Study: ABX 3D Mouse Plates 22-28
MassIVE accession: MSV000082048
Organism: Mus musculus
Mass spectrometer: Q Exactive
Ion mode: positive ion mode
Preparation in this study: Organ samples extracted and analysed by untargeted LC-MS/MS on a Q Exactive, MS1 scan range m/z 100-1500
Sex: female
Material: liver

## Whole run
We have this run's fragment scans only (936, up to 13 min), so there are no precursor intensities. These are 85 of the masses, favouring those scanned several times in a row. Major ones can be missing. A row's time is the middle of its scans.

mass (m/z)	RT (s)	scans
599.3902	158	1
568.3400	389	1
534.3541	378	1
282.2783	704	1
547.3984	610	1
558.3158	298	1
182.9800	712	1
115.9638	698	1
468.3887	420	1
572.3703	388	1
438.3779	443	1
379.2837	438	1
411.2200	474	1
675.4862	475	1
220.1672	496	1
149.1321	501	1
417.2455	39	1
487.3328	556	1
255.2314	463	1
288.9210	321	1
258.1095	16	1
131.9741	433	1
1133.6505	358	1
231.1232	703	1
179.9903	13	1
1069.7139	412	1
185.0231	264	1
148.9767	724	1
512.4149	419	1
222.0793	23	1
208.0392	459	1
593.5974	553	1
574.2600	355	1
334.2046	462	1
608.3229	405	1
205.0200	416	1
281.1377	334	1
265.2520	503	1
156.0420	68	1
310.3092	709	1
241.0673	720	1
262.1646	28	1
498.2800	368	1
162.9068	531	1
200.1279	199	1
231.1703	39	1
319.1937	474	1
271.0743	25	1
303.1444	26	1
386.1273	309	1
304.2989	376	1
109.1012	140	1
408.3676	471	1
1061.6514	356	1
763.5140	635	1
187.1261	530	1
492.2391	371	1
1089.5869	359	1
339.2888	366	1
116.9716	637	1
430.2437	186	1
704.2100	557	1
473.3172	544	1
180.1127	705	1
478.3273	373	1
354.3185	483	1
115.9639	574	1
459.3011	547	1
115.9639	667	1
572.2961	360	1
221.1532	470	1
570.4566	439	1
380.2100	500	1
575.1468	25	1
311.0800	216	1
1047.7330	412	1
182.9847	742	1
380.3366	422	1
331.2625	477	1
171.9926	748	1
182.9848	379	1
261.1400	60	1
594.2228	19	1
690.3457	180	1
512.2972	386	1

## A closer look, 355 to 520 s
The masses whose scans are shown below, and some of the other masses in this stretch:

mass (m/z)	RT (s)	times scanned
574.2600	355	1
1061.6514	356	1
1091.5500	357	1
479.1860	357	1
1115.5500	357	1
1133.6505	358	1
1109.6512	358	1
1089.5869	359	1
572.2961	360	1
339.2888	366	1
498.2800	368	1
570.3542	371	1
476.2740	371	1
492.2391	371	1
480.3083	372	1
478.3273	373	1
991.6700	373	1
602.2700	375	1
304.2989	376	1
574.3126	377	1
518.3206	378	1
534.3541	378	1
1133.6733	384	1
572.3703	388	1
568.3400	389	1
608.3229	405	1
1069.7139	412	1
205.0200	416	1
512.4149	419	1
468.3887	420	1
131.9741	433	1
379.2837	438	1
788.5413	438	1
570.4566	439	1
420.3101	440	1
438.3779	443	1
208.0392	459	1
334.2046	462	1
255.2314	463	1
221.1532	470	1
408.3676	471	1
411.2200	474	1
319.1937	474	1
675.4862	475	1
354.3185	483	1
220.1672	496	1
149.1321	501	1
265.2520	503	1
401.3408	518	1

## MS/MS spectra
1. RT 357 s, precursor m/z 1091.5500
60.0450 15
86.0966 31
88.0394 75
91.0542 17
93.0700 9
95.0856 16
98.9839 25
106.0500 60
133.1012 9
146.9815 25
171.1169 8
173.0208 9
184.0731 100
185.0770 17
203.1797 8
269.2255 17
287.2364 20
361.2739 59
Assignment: Fragments with one fitting formula: 171.1169 C13H15+, 133.1012 C10H13+, 106.0500 C3H8NO3+, 95.0856 C7H11+, 93.0700 C7H9+, 91.0542 C7H7+, 88.0394 C3H6NO2+, 86.0966 C5H12N+, 60.0450 C2H6NO+. Commonly read as 91.0542 (benzyl or tropylium), though other structures fit.

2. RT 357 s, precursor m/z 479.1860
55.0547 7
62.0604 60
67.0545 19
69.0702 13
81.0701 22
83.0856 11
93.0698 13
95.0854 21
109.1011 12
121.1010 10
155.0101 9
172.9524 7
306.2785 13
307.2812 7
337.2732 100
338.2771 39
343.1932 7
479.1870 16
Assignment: Fragments with one fitting formula: 121.1010 C9H13+, 109.1011 C8H13+, 95.0854 C7H11+, 93.0698 C7H9+, 83.0856 C6H11+, 81.0701 C6H9+, 69.0702 C5H9+, 67.0545 C5H7+, 62.0604 C2H8NO+, 55.0547 C4H7+.

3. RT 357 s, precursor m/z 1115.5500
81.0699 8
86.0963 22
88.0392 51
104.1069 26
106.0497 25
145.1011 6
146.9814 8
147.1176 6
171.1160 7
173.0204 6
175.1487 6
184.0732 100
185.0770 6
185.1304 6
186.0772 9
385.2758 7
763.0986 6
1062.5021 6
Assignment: Fragments with one fitting formula: 171.1160 C13H15+, 145.1011 C11H13+, 106.0497 C3H8NO3+, 104.1069 C5H14NO+, 88.0392 C3H6NO2+, 86.0963 C5H12N+, 81.0699 C6H9+. Commonly read as 104.1069 (choline), though other structures fit.

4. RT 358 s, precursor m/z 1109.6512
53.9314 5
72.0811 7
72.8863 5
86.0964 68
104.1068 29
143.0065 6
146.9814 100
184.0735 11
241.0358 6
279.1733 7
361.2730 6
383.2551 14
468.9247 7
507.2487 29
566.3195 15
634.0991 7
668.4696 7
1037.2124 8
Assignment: Best ion formula, uncertain: C56H100N2NaO14P2+. (p = 0.85). Likely class: Glycerophospholipids.
Peaks:
  m/z 241.0358 C5H16NaO5P2+
  m/z 146.9814 C2H5NaO4P+
  m/z 143.0065 C2H4N2NaO4+
  m/z 104.1068 C5H14NO+
  m/z 86.0964 C5H12N+
  m/z 72.0811 C4H10N+

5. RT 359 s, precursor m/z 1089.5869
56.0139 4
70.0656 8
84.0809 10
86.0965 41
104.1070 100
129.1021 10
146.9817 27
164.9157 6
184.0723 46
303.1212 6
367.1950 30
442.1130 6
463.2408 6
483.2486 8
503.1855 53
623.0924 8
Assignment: Fragments with one fitting formula: 129.1021 C6H13N2O+, 104.1070 C5H14NO+, 86.0965 C5H12N+, 84.0809 C5H10N+, 70.0656 C4H8N+. Commonly read as 104.1070 (choline), though other structures fit.

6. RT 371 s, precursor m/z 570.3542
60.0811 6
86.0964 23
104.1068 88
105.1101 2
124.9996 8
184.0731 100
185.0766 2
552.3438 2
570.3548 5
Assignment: Level 3: LPC 22:5 | C30H52NO7P | [M+H]+. The chain is known only by its carbons and double bonds.
Peaks:
  m/z 570.3548 precursor
  m/z 184.0731 C5H15NO4P+
  m/z 124.9996 C2H6O4P+
  m/z 104.1068 C5H14NO+
  m/z 86.0964 C5H12N+
  m/z 60.0811 C3H10N+

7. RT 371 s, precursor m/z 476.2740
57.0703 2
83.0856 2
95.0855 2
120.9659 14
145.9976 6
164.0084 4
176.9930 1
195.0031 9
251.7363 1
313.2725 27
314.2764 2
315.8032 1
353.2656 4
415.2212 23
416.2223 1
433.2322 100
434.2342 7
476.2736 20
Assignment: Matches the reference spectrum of LPE 16:0: C21H44NO7P, ion [M+Na]+. The spectrum gives chain length, not branching or attachment site. Belongs to lysophosphatidylethanolamine.
Peaks:
  m/z 476.2736 precursor
  m/z 433.2322 C19H39NaO7P+ (loss of C2H5N)
  m/z 415.2212 C19H37NaO6P+ (loss of C2H7NO)
  m/z 353.2656 C19H38NaO4+
  m/z 313.2725 C19H37O3+
  m/z 195.0031 C3H9NaO6P+
  m/z 176.9930 C3H7NaO5P+
  m/z 164.0084 C2H8NNaO4P+
  m/z 145.9976 C2H6NNaO3P+
  m/z 95.0855 C7H11+

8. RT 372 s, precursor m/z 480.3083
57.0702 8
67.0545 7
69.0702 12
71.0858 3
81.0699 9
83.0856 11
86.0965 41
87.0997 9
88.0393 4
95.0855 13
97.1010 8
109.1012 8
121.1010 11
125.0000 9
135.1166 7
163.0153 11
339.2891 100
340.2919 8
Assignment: Fragments are those of a lysophosphatidylethanolamine. Mass fits LPE 18:1, C23H46NO7P, as [M+H]+. The chain is known only by its carbons and double bonds.
Peaks:
  m/z 339.2891 C21H39O3+
  m/z 163.0153 C5H8O4P+
  m/z 135.1166 C10H15+
  m/z 121.1010 C9H13+
  m/z 109.1012 C8H13+
  m/z 97.1010 C7H13+
  m/z 95.0855 C7H11+
  m/z 83.0856 C6H11+
  m/z 81.0699 C6H9+
  m/z 69.0702 C5H9+
  m/z 67.0545 C5H7+
  m/z 57.0702 C4H9+

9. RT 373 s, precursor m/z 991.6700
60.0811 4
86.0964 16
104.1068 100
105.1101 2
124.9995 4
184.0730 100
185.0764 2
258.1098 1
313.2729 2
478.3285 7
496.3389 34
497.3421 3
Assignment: Ion formula C48H101N2O14P2+; adduct and structure open. (p = 0.98). Likely class: Glycerophospholipids.
Peaks:
  m/z 496.3389 C24H51NO7P+
  m/z 478.3285 C24H49NO6P+
  m/z 184.0730 C5H15NO4P+
  m/z 104.1068 C5H14NO+
  m/z 86.0964 C5H12N+
  m/z 60.0811 C3H10N+

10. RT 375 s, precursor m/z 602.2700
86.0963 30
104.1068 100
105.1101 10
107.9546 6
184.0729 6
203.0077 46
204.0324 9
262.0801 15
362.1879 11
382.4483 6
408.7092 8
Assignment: Ranked ion formulas (unconfirmed): C30H40N3O10+, score 0.12. Fragments with one fitting formula: 104.1068 C5H14NO+, 86.0963 C5H12N+. Commonly read as 104.1068 (choline), though other structures fit.

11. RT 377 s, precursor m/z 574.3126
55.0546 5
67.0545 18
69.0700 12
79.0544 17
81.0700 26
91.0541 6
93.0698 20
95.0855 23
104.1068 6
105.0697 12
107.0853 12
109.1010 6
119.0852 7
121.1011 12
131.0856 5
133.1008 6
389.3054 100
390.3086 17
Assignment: Ion formula C28H49NO9P+; adduct and structure open. (p = 0.99). Likely class: Glycerophospholipids.
Peaks:
  m/z 389.3054 C25H41O3+
  m/z 133.1008 C10H13+
  m/z 131.0856 C10H11+
  m/z 121.1011 C9H13+
  m/z 119.0852 C9H11+
  m/z 109.1010 C8H13+
  m/z 107.0853 C8H11+
  m/z 105.0697 C8H9+
  m/z 104.1068 C5H14NO+
  m/z 95.0855 C7H11+
  m/z 93.0698 C7H9+
  m/z 91.0541 C7H7+
  m/z 81.0700 C6H9+
  m/z 79.0544 C6H7+
  m/z 69.0700 C5H9+
  m/z 67.0545 C5H7+
  m/z 55.0546 C4H7+

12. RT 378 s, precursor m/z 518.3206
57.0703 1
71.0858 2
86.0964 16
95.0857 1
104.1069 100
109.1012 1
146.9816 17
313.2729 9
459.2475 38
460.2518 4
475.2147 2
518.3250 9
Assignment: [M+Na]+ of LPC 16:0, C24H50NO7P; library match, given at the level the spectrum supports. The spectrum gives chain length, not branching or attachment site. (lysophosphatidylcholine).
Peaks:
  m/z 518.3250 precursor
  m/z 459.2475 C21H41NaO7P+ (loss of C3H9N)
  m/z 313.2729 C19H37O3+
  m/z 146.9816 C2H5NaO4P+
  m/z 104.1069 C5H14NO+
  m/z 95.0857 C7H11+
  m/z 86.0964 C5H12N+
  m/z 71.0858 C5H11+
  m/z 57.0703 C4H9+

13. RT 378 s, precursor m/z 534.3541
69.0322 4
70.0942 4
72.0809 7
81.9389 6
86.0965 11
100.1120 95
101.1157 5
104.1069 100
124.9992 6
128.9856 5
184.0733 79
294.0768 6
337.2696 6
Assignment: Level 3: LPC 19:2 | C27H52NO7P | [M+H]+.
Peaks:
  m/z 184.0733 C5H15NO4P+
  m/z 124.9992 C2H6O4P+
  m/z 104.1069 C5H14NO+
  m/z 100.1120 C6H14N+
  m/z 86.0965 C5H12N+
  m/z 72.0809 C4H10N+

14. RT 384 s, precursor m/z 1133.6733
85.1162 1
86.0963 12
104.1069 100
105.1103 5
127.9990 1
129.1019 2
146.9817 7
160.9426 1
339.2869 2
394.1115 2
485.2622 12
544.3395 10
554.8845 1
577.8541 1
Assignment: Fragments with one fitting formula: 104.1069 C5H14NO+, 86.0963 C5H12N+. Commonly read as 104.1069 (choline), though other structures fit.

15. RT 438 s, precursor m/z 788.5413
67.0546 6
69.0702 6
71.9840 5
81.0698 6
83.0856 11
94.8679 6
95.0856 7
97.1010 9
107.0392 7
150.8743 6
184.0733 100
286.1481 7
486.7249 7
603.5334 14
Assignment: Ion C42H79NO10P+, likely [M+H]+ of C42H78NO10P; structure open. (p = 0.99). Likely class: Glycerophospholipids.
Peaks:
  m/z 603.5334 C39H71O4+
  m/z 184.0733 C5H15NO4P+
  m/z 97.1010 C7H13+
  m/z 95.0856 C7H11+
  m/z 83.0856 C6H11+
  m/z 81.0698 C6H9+
  m/z 69.0702 C5H9+
  m/z 67.0546 C5H7+

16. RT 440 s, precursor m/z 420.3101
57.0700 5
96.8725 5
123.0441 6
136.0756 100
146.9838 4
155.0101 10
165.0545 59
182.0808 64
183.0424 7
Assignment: [M+H]+, C25H41NO4, CCCCCCCCCCCCCCCC(=O)NC(Cc1ccc(O)cc1)C(=O)O, Tyr-C16:0 [level 2] Branching and double-bond position are not determined by this spectrum. Belongs to Organic acids and derivatives / Carboxylic acids and derivatives.
Peaks:
  m/z 182.0808 C9H12NO3+
  m/z 165.0545 C9H9O3+
  m/z 136.0756 C8H10NO+
  m/z 123.0441 C7H7O2+
  m/z 57.0700 C4H9+

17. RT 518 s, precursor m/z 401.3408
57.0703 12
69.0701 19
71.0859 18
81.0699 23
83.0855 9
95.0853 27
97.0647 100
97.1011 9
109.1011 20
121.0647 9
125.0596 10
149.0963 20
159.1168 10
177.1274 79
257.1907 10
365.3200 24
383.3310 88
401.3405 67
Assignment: [M+H]+ of C27H44O2. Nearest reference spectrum 7-alpha-hydroxy-4-cholesten-3-one, CC(C)CCCC(C)C1CCC2C3C(O)CC4=CC(=O)CCC4(C)C3CCC12C; the fit is partial, so an isomer is as likely. Ambiguous: 7alpha-Hydroxy-4-cholesten-3-one (CC(C)CCCC(C)C1CCC2C3C(O)C=C4CC(=O)CCC4(C)C3CCC12C) fits too. Belongs to Lipids and lipid-like molecules > Steroids and steroid derivatives.
Peaks:
  m/z 401.3405 precursor
  m/z 383.3310 C27H43O+ (loss of H2O)
  m/z 365.3200 C27H41+ (loss of 2 H2O)
  m/z 257.1907 C18H25O+
  m/z 177.1274 C12H17O+
  m/z 149.0963 C10H13O+
  m/z 125.0596 C7H9O2+
  m/z 121.0647 C8H9O+
  m/z 109.1011 C8H13+
  m/z 97.0647 C6H9O+
  m/z 95.0853 C7H11+
  m/z 83.0855 C6H11+
  m/z 81.0699 C6H9+
  m/z 71.0859 C5H11+

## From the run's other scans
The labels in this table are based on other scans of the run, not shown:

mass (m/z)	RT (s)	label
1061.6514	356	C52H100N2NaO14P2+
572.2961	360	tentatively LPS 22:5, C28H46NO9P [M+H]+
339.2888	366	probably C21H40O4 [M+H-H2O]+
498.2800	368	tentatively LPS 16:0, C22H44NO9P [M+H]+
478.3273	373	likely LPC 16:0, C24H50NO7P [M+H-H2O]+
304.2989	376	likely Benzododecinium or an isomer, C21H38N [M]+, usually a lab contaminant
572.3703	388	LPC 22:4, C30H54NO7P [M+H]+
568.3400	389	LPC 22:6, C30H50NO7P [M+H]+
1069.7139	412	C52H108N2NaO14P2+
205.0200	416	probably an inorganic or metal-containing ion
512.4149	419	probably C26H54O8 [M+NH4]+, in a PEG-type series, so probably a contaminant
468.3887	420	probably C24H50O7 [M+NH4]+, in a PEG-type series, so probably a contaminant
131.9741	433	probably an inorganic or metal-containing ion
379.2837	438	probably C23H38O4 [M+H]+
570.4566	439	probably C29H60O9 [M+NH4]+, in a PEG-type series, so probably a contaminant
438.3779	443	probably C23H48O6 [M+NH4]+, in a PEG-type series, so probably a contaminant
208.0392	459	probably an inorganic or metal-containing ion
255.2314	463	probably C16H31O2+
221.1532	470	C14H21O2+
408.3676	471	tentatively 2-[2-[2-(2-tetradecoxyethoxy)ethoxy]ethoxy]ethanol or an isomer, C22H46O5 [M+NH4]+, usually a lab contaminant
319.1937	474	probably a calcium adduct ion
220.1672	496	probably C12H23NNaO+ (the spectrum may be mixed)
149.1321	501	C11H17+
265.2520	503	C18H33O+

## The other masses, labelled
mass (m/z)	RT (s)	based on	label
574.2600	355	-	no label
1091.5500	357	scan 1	no label
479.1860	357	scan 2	no label
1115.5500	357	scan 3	no label
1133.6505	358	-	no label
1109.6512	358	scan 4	tentatively C56H100N2NaO14P2+
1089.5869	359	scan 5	no label
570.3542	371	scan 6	LPC 22:5, C30H52NO7P [M+H]+
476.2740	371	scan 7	putatively LPE 16:0, C21H44NO7P [M+Na]+
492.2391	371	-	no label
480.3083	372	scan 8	LPE 18:1, C23H46NO7P [M+H]+
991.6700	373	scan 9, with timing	probably [2M+H]+ of the molecule that gives 518.3206 (putatively LPC 16:0)
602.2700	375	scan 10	no label
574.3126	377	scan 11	C28H49NO9P+
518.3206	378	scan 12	putatively LPC 16:0, C24H50NO7P [M+Na]+
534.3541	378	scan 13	LPC 19:2, C27H52NO7P [M+H]+
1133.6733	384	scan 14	no label
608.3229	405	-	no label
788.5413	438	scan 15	probably C42H78NO10P [M+H]+
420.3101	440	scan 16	putatively Tyr-C16:0 or an isomer, C25H41NO4 [M+H]+
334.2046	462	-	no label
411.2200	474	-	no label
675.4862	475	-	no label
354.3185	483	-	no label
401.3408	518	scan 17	tentatively 7-alpha-hydroxy-4-cholesten-3-one or an isomer, C27H44O2 [M+H]+

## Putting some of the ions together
- At 378 s, 2 masses probably come from one molecule, putatively LPC 16:0 (C24H50NO7P): 518.3206 [M+Na]+ and 991.6700 [2M+H]+.